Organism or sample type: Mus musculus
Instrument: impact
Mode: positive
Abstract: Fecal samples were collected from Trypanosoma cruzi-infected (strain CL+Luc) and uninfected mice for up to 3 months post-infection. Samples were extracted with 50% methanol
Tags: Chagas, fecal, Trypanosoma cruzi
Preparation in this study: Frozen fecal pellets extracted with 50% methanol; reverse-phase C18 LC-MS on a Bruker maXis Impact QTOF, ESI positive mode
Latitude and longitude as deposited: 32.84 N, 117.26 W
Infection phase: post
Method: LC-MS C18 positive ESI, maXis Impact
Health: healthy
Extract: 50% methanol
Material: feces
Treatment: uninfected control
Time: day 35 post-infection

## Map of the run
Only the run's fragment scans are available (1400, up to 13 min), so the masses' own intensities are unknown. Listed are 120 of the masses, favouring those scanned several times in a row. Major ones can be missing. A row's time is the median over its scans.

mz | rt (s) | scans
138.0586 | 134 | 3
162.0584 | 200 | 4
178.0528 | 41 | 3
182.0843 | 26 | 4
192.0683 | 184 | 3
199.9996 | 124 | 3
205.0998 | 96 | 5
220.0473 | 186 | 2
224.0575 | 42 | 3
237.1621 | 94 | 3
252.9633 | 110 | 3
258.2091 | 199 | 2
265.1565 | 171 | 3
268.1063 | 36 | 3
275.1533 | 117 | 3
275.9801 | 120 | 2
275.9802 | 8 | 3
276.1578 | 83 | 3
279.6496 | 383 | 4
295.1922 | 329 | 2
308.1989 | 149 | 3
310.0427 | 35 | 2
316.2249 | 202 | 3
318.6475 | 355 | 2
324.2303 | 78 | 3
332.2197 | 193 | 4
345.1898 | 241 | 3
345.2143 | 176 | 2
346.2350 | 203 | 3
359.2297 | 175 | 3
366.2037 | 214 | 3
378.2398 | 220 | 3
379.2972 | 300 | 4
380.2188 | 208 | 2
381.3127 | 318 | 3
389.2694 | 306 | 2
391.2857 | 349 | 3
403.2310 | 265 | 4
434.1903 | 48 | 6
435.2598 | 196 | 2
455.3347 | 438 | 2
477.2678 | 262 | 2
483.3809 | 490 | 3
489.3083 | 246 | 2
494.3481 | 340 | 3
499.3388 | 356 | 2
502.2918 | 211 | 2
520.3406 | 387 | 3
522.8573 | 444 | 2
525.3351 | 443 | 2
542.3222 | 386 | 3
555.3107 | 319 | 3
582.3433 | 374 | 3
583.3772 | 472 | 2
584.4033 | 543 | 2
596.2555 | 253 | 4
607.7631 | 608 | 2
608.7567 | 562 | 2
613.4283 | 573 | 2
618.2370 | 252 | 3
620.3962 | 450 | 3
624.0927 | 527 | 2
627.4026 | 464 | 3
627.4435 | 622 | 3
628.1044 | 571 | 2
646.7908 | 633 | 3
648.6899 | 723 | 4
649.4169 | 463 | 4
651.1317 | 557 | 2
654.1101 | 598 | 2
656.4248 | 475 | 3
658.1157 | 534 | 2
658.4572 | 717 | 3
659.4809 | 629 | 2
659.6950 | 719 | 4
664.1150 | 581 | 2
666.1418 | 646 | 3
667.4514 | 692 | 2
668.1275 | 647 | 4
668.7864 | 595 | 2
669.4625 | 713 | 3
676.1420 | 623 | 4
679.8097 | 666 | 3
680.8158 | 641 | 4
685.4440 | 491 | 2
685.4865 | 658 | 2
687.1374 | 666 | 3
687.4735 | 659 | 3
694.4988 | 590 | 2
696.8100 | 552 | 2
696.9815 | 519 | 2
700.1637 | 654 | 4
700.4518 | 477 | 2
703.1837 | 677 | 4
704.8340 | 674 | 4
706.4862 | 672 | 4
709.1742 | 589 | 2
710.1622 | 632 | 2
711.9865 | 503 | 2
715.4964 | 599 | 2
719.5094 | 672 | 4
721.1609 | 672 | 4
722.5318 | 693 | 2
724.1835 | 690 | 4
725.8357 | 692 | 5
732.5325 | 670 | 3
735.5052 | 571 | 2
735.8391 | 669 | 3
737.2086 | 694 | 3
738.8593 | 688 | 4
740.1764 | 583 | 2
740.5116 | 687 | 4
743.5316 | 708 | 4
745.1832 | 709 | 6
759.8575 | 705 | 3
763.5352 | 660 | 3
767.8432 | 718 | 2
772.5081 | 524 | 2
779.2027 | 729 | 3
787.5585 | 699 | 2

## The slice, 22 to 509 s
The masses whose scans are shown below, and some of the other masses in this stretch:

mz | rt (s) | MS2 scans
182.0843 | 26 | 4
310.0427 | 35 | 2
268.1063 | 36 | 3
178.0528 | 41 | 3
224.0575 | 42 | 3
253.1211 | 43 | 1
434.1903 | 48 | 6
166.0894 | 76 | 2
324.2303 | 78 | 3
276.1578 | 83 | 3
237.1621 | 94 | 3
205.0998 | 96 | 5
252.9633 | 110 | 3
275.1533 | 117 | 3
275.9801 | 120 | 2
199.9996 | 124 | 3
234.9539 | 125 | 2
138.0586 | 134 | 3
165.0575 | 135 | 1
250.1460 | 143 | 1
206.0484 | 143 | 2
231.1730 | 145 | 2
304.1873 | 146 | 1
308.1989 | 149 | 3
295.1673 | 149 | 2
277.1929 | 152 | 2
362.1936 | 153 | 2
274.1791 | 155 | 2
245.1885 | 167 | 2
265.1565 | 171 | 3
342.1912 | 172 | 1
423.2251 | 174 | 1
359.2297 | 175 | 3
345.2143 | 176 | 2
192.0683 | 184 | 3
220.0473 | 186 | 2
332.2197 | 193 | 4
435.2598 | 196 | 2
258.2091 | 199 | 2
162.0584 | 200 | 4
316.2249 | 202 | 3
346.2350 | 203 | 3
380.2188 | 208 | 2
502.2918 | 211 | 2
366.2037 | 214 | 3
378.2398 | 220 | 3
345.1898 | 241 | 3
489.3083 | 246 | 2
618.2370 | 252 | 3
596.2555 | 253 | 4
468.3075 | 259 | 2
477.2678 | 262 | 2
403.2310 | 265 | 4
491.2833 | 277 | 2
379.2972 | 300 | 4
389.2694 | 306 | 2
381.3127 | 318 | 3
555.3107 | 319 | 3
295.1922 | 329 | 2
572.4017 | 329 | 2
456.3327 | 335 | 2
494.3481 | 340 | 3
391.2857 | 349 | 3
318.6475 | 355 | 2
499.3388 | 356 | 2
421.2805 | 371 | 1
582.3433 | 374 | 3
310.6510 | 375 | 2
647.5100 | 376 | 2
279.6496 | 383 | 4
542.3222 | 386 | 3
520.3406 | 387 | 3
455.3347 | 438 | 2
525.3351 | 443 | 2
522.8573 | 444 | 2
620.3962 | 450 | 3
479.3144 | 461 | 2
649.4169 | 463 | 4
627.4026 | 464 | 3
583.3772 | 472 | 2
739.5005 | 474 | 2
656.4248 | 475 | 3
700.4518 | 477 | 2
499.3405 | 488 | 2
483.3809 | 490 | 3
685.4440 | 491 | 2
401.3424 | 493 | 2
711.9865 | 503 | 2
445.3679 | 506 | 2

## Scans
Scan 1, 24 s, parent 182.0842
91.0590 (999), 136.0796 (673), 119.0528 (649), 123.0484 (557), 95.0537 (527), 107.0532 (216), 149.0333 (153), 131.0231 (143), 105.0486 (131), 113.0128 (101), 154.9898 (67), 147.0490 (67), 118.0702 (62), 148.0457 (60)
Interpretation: Losses from the precursor: CH2O2 to 136.0796, C2H5NO2 to 107.0532. Tentative formulas, best first: C6H16NO3S+ 0.75. Top candidate: [M+H]+ of C6H15NO3S. Assuming C6H16NO3S+: assigned product ions: 147.0490 C6H11O2S+, 136.0796 C5H14NOS+, 123.0484 C4H11O2S+, 119.0528 C5H11OS+, 118.0702 C5H12NS+, 107.0532 C4H11OS+, 91.0590 C4H11S+.

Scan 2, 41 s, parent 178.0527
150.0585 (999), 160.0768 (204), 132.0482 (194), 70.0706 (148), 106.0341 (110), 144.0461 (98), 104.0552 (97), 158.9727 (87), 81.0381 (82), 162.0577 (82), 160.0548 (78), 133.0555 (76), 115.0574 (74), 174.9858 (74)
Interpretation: Tentatively N-formyl-l-methionine, CSCCC(NC=O)C(=O)O (C6H11NO3S, [M+H]+).
Fragment ions:
  m/z 104.0552 C4H10NS+ (loss of C2H2O3)
  m/z 106.0341 C3H8NOS+ (loss of C3H4O2)
  m/z 132.0482 C5H10NOS+ (loss of CH2O2)
  m/z 150.0585 C5H12NO2S+ (loss of CO)
Possible structures for C6H11NO3S [M+H]+ (probability):
  N-formyl-l-methionine, CSCCC(NC=O)C(=O)O: 0.59
  other: 0.41

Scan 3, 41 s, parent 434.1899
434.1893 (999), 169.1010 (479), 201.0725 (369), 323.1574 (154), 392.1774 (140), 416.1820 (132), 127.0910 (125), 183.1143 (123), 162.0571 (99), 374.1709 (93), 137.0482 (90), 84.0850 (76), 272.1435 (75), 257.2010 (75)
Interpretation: C17H32N5O4S2+; most likely C17H31N5O4S2 as [M+H]+. No structure assigned. This scan alone may not settle the call.
Fragment ions:
  m/z 137.0482 C5H5N4O+
  m/z 162.0571 C9H8NO2+
  m/z 183.1143 C9H15N2O2+
  m/z 257.2010 C12H25N4O2+ (loss of C5H7NO2S2)
  m/z 374.1709 C15H28N5O2S2+ (loss of C2H4O2)
  m/z 416.1820 C17H30N5O3S2+ (loss of H2O)
  m/z 434.1893 C17H32N5O4S2+ (precursor)

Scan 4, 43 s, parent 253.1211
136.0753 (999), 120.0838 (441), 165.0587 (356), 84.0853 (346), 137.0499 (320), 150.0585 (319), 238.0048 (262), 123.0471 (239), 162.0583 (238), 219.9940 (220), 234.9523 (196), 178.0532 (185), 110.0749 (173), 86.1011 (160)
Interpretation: Tentative composition C12H17N2O4+. The call may need more than this one scan. Some main peaks are unassigned, so the spectrum may be mixed.

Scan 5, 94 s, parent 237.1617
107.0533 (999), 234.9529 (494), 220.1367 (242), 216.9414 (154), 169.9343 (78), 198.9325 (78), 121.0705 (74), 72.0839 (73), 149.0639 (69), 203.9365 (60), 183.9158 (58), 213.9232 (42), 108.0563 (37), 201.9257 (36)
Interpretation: Tentative composition C13H21N2O2+. The call may need more than this one scan. Some main peaks are unassigned, so the spectrum may be mixed.

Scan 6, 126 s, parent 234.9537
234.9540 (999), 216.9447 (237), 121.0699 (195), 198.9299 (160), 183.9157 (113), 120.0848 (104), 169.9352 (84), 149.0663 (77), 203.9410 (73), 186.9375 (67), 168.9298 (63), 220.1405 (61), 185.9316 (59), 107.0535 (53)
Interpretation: Likely inorganic or metal-containing ion.

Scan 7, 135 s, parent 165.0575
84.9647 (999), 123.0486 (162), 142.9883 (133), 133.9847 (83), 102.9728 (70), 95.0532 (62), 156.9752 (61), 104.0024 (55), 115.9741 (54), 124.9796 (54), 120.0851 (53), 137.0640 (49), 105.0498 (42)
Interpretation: Likely inorganic or metal-containing ion.

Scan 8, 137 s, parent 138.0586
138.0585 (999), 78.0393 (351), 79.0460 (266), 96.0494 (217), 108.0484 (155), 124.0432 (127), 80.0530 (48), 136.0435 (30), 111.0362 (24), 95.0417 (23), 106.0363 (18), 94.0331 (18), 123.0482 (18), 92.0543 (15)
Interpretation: Losses from the precursor: CH2O to 108.0484, C2H2O to 96.0494.

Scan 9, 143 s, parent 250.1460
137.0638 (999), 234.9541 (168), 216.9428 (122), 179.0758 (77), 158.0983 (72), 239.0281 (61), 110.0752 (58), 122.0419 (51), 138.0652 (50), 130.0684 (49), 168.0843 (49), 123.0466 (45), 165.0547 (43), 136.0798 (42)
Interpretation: Tentative composition C14H20NO3+. The call may need more than this one scan. Some main peaks are unassigned, so the spectrum may be mixed.

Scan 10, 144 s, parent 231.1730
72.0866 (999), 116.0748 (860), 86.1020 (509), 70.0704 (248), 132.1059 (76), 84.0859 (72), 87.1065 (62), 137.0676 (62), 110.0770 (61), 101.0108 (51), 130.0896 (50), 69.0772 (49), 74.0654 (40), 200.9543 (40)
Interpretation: Composition C11H23N2O3+; not identified further. This scan alone may not settle the call. Some main peaks are unassigned, so the spectrum may be mixed.

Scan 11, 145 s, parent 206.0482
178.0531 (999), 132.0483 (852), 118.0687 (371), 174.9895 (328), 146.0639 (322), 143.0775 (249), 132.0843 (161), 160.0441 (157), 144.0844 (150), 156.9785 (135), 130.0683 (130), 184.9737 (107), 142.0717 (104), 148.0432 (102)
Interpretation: Losses from the precursor: CH2O2 to 160.0441, C2H2O3 to 132.0483.

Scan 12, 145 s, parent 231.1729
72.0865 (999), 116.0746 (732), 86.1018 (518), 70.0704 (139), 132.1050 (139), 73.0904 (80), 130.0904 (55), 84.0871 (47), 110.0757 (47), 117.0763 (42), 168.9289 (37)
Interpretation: Composition C11H23N2O3+; not identified further. This scan alone may not settle the call. Some main peaks are unassigned, so the spectrum may be mixed.

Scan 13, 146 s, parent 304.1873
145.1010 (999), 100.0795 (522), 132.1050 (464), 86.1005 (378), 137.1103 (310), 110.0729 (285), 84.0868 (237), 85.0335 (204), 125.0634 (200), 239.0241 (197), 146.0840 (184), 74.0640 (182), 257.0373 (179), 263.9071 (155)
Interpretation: Tentative composition C13H26N3O5+. Some main peaks are unassigned, so the spectrum may be mixed.

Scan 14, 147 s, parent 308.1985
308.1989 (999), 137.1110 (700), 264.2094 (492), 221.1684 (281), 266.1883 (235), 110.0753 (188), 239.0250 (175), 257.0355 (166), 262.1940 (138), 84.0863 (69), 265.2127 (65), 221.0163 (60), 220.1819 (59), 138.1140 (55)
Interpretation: Tentative composition C16H26N3O3+. This scan alone may not settle the call.

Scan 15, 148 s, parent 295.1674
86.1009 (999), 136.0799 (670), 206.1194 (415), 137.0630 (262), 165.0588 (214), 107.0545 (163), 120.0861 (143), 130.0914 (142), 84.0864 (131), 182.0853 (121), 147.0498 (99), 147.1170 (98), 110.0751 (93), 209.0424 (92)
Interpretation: Tentative composition C15H23N2O4+. Some main peaks are unassigned, so the spectrum may be mixed.

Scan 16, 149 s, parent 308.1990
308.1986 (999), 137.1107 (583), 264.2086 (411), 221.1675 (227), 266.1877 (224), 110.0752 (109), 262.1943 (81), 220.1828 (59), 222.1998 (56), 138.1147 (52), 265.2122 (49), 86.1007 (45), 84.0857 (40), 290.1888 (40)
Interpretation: C16H26N3O3+; most likely C16H25N3O3 as [M+H]+. No structure assigned. This scan alone may not settle the call.
Fragment ions:
  m/z 220.1828 C13H22N3+ (loss of C3H4O3)
  m/z 221.1675 C13H21N2O+ (loss of C3H5NO2)
  m/z 222.1998 C13H24N3+ (loss of C3H2O3)
  m/z 262.1943 C15H24N3O+ (loss of CH2O2)
  m/z 264.2086 C15H26N3O+ (loss of CO2)
  m/z 266.1877 C14H24N3O2+ (loss of C2H2O)
  m/z 290.1888 C16H24N3O2+ (loss of H2O)
  m/z 308.1986 C16H26N3O3+ (precursor)

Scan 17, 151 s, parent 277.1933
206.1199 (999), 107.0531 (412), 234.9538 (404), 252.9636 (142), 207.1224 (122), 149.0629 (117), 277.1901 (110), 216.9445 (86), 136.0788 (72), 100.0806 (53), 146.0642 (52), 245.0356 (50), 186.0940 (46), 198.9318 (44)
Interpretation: Tentative composition C16H25N2O2+. May be an in-source fragment. Some main peaks are unassigned, so the spectrum may be mixed.

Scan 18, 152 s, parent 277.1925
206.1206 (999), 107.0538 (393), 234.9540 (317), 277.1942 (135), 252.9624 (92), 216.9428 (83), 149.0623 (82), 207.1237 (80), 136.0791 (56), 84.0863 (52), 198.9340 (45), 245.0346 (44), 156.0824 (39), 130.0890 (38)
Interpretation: Tentative composition C16H25N2O2+. May be an in-source fragment.
Fragment ions:
  m/z 149.0623 C9H9O2+ (loss of C7H16N2)
  m/z 206.1206 C12H16NO2+ (loss of C4H9N)
  m/z 277.1942 C16H25N2O2+ (precursor)

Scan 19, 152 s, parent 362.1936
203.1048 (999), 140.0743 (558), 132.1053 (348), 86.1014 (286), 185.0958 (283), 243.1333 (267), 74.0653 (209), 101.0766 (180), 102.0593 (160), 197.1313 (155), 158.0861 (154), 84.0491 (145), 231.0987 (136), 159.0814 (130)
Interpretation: C15H28N3O7+; most likely C15H27N3O7 as [M+H]+. No structure assigned.

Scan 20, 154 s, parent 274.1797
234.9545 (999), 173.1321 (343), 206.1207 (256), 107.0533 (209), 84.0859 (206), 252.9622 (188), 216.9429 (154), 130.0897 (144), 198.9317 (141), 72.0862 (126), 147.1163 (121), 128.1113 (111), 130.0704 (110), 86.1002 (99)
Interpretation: No annotation.

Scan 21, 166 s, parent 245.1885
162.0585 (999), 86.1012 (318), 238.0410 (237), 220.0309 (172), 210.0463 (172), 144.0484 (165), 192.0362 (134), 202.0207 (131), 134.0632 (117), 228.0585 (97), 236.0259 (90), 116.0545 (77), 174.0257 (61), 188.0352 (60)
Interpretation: Composition C12H25N2O3+; not identified further. This scan alone may not settle the call. Some main peaks are unassigned, so the spectrum may be mixed.

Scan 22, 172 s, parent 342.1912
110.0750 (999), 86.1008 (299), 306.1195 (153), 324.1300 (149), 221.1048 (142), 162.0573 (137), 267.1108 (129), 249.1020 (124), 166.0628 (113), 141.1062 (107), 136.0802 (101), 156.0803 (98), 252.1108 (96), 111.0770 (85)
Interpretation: Tentative formulas, best first: C17H28NO6+ 0.34.

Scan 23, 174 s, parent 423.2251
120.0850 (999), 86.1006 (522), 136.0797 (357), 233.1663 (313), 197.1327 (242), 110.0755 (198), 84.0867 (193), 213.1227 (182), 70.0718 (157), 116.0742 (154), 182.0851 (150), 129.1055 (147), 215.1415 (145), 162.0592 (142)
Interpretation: Tentative composition C20H31N4O6+. Some main peaks are unassigned, so the spectrum may be mixed.

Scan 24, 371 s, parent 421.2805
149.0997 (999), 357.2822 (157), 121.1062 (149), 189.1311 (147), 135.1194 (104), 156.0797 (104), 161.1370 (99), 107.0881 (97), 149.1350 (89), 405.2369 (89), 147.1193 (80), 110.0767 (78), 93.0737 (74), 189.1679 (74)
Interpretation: Unassigned.

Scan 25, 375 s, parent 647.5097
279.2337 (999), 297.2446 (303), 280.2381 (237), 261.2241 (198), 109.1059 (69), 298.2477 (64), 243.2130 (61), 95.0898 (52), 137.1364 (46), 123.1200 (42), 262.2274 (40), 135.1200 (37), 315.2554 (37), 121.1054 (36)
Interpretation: Tentative composition C36H71O9+.
Fragment ions:
  m/z 243.2130 C18H27+
  m/z 261.2241 C18H29O+
  m/z 279.2337 C18H31O2+
  m/z 297.2446 C18H33O3+

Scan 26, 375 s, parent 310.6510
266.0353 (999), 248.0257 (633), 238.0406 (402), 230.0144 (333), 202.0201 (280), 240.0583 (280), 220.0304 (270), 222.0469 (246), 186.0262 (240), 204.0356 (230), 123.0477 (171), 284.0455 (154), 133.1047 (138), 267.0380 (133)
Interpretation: Unassigned.

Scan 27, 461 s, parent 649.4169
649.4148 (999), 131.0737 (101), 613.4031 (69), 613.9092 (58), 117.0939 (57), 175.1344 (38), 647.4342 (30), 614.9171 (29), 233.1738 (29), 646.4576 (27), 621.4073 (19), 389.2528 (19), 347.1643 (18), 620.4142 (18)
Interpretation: Losses from the precursor: 2 H2O to 613.4031.

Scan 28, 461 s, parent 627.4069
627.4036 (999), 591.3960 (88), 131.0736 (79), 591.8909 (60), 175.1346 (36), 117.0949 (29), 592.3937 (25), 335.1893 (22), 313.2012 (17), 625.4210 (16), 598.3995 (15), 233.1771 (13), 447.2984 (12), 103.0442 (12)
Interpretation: No confident match or formula.

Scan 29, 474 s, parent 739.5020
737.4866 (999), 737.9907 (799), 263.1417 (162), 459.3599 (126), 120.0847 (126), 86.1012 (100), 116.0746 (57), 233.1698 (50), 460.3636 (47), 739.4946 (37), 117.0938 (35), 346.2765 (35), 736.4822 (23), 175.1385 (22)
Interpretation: Composition C42H67N4O7+; not identified further. This scan alone may not settle the call.

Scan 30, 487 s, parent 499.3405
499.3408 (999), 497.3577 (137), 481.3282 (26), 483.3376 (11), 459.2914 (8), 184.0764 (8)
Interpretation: Tentative composition C29H48NaO5+. This scan alone may not settle the call.

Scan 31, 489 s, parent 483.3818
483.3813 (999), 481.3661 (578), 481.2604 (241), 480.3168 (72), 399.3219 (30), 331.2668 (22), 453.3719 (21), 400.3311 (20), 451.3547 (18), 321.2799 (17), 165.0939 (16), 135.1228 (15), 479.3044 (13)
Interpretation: Tentative composition C30H52NaO3+. This scan alone may not settle the call.

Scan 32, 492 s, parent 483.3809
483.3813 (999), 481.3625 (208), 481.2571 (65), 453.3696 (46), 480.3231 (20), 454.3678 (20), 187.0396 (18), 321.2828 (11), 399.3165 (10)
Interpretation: Tentative composition C30H52NaO3+. This scan alone may not settle the call.

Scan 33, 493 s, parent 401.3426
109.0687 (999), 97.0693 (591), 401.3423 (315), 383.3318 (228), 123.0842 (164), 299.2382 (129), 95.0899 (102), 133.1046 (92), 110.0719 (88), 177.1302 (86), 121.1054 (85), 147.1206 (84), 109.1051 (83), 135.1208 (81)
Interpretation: C27H45O2+; most likely C27H44O2 as [M+H]+. No structure assigned. Some main peaks are unassigned, so the spectrum may be mixed.

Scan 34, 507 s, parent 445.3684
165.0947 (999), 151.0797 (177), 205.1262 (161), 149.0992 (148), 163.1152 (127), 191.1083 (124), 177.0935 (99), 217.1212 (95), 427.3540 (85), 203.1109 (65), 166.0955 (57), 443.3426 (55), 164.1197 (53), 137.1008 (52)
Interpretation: Composition C29H49O3+; not identified further. This scan alone may not settle the call. Some main peaks are unassigned, so the spectrum may be mixed.

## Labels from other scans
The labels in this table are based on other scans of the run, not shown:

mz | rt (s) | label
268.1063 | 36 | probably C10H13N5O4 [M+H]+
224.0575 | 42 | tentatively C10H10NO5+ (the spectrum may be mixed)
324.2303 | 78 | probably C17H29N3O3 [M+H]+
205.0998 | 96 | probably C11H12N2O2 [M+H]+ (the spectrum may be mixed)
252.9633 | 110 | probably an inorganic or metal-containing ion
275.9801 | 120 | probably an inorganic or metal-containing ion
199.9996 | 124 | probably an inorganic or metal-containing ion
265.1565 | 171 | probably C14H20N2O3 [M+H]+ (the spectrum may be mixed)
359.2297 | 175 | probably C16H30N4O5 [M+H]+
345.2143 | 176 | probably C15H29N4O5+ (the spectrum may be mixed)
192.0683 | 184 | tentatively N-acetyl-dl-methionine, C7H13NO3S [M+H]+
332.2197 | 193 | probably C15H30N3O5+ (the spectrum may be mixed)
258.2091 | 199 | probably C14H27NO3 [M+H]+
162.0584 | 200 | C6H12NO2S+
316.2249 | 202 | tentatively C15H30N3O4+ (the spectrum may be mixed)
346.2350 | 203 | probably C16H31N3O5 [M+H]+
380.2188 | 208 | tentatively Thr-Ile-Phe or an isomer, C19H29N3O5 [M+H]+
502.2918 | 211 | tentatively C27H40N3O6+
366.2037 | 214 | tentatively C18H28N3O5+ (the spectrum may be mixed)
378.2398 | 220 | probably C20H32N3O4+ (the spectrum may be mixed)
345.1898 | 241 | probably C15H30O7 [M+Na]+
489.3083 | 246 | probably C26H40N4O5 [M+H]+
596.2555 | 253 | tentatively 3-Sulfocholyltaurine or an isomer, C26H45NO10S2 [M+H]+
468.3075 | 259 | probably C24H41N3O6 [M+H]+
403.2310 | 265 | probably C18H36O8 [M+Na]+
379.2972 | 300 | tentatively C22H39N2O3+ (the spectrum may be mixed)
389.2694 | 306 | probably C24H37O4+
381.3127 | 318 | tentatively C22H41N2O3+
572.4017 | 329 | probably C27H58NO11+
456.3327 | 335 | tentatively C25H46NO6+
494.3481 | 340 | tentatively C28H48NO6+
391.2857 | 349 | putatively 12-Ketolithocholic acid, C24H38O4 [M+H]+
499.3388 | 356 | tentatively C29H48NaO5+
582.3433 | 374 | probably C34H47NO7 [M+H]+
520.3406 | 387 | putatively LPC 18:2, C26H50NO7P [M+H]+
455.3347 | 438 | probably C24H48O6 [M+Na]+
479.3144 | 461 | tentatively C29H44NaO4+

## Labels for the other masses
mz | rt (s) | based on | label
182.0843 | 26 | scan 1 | no label
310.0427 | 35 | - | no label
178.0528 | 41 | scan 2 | tentatively N-formyl-l-methionine, C6H11NO3S [M+H]+
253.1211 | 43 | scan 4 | tentatively C12H17N2O4+ (the spectrum may be mixed)
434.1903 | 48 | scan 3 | probably C17H31N5O4S2 [M+H]+
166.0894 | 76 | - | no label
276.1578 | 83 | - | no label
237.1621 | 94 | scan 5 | tentatively C13H21N2O2+ (the spectrum may be mixed)
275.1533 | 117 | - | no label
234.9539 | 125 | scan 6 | probably an inorganic or metal-containing ion
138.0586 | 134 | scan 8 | no label
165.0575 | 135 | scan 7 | probably an inorganic or metal-containing ion
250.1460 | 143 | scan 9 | tentatively C14H20NO3+ (the spectrum may be mixed)
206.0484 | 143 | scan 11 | no label
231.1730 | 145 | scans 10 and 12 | probably C11H23N2O3+ (the spectrum may be mixed)
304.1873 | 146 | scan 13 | tentatively C13H26N3O5+ (the spectrum may be mixed)
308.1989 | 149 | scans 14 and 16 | probably C16H25N3O3 [M+H]+
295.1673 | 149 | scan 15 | tentatively C15H23N2O4+ (the spectrum may be mixed)
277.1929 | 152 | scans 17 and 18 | tentatively C16H25N2O2+ (the spectrum may be mixed)
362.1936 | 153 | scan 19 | probably C15H27N3O7 [M+H]+
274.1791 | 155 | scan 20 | no label
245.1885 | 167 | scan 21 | probably C12H25N2O3+ (the spectrum may be mixed)
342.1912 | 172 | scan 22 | no label
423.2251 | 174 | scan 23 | tentatively C20H31N4O6+ (the spectrum may be mixed)
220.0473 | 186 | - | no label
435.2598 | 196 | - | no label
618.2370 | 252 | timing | probably [M+Na]+ of the molecule that gives 596.2555 (tentatively 3-Sulfocholyltaurine or an isomer)
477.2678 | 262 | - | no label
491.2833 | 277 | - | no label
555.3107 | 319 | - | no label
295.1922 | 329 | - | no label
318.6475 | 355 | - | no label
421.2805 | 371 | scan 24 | no label
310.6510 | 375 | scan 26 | no label
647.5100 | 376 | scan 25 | tentatively C36H71O9+
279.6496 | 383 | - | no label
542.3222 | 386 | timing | probably [M+Na]+ of the molecule that gives 520.3406 (putatively LPC 18:2)
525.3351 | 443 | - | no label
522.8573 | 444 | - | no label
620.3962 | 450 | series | probably a PEG-type polymer or detergent, in a series 44.026 Da apart in neutral mass
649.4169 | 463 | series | probably a PEG-type polymer or detergent, in a series 44.026 Da apart in neutral mass
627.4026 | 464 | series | probably a PEG-type polymer or detergent, in a series 44.026 Da apart in neutral mass
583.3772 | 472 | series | probably a PEG-type polymer or detergent, in a series 44.026 Da apart in neutral mass
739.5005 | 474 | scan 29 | probably C42H67N4O7+
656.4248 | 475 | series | probably a PEG-type polymer or detergent, in a series 44.026 Da apart in neutral mass
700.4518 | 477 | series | probably a PEG-type polymer or detergent, in a series 44.026 Da apart in neutral mass
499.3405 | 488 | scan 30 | tentatively C29H48NaO5+
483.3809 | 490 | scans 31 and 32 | tentatively C30H52NaO3+
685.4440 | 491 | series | probably a PEG-type polymer or detergent, in a series 44.026 Da apart in neutral mass
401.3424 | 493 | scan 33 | probably C27H44O2 [M+H]+ (the spectrum may be mixed)
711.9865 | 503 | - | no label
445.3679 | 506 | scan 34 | probably C29H49O3+ (the spectrum may be mixed)

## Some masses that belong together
- At 253 s, 2 masses probably come from one molecule, tentatively 3-Sulfocholyltaurine or an isomer (C26H45NO10S2): 596.2555 [M+H]+ and 618.2370 [M+Na]+.
- At 387 s, 2 masses probably come from one molecule, putatively LPC 18:2 (C26H50NO7P): 520.3406 [M+H]+ and 542.3222 [M+Na]+.